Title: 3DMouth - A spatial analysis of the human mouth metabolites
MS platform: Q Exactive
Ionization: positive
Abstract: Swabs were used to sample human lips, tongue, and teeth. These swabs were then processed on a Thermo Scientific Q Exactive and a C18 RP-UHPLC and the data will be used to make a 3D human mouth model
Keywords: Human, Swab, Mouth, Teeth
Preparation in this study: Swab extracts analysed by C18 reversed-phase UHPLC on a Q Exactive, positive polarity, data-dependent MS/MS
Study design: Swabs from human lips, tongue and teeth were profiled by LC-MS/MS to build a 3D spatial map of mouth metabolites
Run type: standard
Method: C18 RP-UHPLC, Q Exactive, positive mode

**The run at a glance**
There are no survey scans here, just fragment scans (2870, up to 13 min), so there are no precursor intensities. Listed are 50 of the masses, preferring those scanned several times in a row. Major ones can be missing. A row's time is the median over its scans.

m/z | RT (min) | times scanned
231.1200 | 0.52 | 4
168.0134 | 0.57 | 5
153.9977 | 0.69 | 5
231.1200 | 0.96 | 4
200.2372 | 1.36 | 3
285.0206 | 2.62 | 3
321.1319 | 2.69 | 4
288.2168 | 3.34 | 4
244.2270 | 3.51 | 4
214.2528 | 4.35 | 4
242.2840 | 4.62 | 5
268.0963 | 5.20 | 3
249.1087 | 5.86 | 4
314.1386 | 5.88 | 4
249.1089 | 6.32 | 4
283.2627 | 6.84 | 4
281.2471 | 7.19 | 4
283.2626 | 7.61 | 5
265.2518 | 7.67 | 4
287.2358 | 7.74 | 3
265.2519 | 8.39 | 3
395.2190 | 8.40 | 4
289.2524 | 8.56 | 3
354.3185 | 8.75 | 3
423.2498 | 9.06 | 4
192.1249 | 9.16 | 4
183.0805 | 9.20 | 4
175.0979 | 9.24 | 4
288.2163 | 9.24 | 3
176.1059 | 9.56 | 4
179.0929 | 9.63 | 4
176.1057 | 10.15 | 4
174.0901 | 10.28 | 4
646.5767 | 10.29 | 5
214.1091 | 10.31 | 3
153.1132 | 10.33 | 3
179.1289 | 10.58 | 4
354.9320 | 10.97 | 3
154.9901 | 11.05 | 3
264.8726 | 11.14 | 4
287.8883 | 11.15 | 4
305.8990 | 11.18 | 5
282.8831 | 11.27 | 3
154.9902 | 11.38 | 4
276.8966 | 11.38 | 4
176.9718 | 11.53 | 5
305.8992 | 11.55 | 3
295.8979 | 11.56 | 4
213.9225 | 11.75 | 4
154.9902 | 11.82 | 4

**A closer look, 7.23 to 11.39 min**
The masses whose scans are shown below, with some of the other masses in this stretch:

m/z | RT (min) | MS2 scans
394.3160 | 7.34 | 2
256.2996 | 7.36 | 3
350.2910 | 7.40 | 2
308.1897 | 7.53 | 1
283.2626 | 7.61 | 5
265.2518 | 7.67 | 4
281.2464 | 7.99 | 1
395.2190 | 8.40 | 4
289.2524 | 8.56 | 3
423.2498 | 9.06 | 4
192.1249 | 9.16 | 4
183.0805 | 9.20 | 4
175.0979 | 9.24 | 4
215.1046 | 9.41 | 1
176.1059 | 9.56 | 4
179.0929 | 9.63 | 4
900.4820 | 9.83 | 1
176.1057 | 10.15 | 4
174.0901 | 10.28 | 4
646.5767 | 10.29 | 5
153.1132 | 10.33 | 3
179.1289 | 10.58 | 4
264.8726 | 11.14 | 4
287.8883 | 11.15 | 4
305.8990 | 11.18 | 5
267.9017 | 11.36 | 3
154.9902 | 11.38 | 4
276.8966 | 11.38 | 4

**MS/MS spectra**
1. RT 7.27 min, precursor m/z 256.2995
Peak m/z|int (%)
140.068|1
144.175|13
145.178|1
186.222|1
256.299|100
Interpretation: Ion formula C17H38N+; adduct and structure open. (p = 1.00). Class: Organonitrogen compounds.
Peak assignments: 256.299 C17H38N+ (precursor); 186.222 C12H28N+ loss of C5H10; 144.175 C9H22N+

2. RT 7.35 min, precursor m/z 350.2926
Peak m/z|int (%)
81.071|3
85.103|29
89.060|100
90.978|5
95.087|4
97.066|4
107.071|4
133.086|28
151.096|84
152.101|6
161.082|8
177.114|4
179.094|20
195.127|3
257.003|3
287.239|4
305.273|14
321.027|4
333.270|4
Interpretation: Ion C18H40NO5+, likely [M+NH4]+ of C18H36O5; structure open. (p = 0.97).
Peak assignments: 305.273 C17H37O4+ loss of CH3NO; 179.094 C7H15O5+; 161.082 C7H13O4+; 151.096 C6H15O4+; 95.087 C7H11+; 85.103 C6H13+
Candidates for C18H36O5 [M+NH4]+, with the chance of each: CCCCCCCCCCCOCCOCCOCCOC=O (in silico), p=0.15; not listed, p=0.85

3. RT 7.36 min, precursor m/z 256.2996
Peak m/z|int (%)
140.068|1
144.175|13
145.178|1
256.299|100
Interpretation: Ion formula C17H38N+; adduct and structure open. (p = 1.00). Class: Organonitrogen compounds.
Peak assignments: 256.299 C17H38N+ (precursor); 144.175 C9H22N+

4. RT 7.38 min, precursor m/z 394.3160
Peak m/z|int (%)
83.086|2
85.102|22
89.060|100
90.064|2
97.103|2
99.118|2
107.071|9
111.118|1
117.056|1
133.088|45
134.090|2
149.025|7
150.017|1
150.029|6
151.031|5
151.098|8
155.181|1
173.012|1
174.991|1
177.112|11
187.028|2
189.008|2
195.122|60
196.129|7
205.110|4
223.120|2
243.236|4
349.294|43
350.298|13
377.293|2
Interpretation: Ion C20H44NO6+, likely [M+NH4]+ of C20H40O6; structure open. (p = 0.91). Class: Carboxylic acids and derivatives.
Peak assignments: 349.294 C19H41O5+ loss of CH3NO; 195.122 C8H19O5+; 177.112 C8H17O4+; 151.098 C6H15O4+; 133.088 C6H13O3+; 107.071 C4H11O3+; 89.060 C4H9O2+; 85.102 C6H13+
Candidates for C20H40O6 [M+NH4]+, with the chance of each: CCCCCCCCCCCOCCOCCOCCOCCOC=O (in silico), p=0.11; CCCCCCCCC=COCCOCCOCCOCCOCCO (in silico), p=0.03; not listed, p=0.86

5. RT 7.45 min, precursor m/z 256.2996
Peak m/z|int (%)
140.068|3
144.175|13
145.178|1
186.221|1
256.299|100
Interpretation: Ion formula C17H38N+; adduct and structure open. (p = 1.00). Class: Organonitrogen compounds.
Peak assignments: 256.299 C17H38N+ (precursor); 186.221 C12H28N+ loss of C5H10; 144.175 C9H22N+

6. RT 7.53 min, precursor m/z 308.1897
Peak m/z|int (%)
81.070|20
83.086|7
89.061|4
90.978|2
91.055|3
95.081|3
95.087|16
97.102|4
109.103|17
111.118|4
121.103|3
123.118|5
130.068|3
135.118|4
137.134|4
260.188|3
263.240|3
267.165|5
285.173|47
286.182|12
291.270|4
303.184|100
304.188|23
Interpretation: Low-mass fragments fit 109.103 C8H13+, 95.087 C7H11+, 83.086 C6H11+.

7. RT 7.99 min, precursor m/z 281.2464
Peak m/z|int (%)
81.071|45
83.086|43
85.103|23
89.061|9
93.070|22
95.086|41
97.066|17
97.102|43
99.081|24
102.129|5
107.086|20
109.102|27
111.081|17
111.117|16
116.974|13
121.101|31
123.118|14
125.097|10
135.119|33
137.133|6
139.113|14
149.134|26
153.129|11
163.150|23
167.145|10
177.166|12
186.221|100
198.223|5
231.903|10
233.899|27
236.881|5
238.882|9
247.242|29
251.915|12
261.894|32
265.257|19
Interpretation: Ion formula C18H33O2+; adduct and structure open. (p = 1.00).
Peak assignments: 177.166 C13H21+; 167.145 C11H19O+; 163.150 C12H19+; 153.129 C10H17O+; 149.134 C11H17+; 139.113 C9H15O+; 137.133 C10H17+; 135.119 C10H15+; 125.097 C8H13O+; 123.118 C9H15+; 121.101 C9H13+; 111.117 C8H15+; 111.081 C7H11O+; 109.102 C8H13+; 107.086 C8H11+; 99.081 C6H11O+; 97.102 C7H13+; 97.066 C6H9O+; 95.086 C7H11+; 93.070 C7H9+; 85.103 C6H13+; 83.086 C6H11+; 81.071 C6H9+

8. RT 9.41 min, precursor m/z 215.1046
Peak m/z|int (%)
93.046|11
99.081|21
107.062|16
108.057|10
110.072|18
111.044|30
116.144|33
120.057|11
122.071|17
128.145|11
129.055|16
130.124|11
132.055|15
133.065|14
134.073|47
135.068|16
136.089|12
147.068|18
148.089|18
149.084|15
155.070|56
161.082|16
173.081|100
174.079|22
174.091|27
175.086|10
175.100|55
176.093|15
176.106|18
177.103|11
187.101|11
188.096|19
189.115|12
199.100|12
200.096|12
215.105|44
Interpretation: Best ion formula, uncertain: C10H11N6+. The call may need more than this one scan. (p = 0.64).
Peak assignments: 215.105 C10H11N6+ (precursor); 188.096 C9H10N5+ loss of HCN; 176.093 C8H10N5+ loss of C2HN; 175.100 C9H11N4+ loss of CN2; 174.079 C8H8N5+ loss of C2H3N; 173.081 C9H9N4+ loss of CH2N2; 161.082 C8H9N4+ loss of C2H2N2; 149.084 C7H9N4+ loss of C3H2N2; 148.089 C8H10N3+ loss of C2HN3; 147.068 C7H7N4+ loss of C3H4N2; 135.068 C6H7N4+ loss of C4H4N2; 134.073 C7H8N3+ loss of C3H3N3; 132.055 C7H6N3+ loss of C3H5N3; 122.071 C6H8N3+ loss of C4H3N3; 120.057 C6H6N3+ loss of C4H5N3; 110.072 C5H8N3+; 108.057 C5H6N3+; 107.062 C6H7N2+; 93.046 C5H5N2+

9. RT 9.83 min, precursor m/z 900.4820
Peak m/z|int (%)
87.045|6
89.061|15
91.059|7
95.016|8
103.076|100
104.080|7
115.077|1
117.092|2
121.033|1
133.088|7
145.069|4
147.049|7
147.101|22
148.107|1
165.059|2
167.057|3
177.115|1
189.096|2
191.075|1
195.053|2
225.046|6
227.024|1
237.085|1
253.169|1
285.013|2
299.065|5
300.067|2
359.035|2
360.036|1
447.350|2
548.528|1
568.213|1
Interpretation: Low-mass fragments fit 89.061 C4H9O2+, 87.045 C4H7O2+.

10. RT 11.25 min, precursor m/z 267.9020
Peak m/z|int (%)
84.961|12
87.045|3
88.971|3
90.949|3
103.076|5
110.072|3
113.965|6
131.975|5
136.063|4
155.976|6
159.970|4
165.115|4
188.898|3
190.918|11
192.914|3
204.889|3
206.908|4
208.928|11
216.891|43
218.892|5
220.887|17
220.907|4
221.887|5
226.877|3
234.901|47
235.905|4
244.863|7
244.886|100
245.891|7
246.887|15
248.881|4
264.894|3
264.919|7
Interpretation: Likely inorganic or metal-containing ion. (p = 0.80)

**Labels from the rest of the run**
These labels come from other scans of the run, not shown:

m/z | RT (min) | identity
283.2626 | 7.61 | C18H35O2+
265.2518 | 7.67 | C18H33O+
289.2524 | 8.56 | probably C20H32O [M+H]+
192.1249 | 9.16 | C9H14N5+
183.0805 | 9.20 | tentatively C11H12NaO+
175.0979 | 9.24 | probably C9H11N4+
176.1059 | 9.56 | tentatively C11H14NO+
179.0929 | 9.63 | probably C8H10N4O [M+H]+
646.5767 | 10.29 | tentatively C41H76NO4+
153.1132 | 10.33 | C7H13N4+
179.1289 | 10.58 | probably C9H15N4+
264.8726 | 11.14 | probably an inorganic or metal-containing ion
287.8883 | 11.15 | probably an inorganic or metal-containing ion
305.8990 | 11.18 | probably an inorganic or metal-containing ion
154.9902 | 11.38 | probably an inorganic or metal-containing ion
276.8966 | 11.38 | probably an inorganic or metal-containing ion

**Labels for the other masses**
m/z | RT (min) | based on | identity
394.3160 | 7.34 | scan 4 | probably C20H40O6 [M+NH4]+, in a PEG-type series, so probably a contaminant
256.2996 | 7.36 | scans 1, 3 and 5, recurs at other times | C17H38N+ (perhaps background, or a peak's tail)
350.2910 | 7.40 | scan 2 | probably C18H36O5 [M+NH4]+, in a PEG-type series, so probably a contaminant
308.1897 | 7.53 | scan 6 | unknown
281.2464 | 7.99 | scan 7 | C18H33O2+
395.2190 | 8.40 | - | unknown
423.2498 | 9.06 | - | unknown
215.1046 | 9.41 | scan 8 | tentatively C10H11N6+
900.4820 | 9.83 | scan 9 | unknown
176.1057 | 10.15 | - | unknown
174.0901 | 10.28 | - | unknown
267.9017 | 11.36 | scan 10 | probably an inorganic or metal-containing ion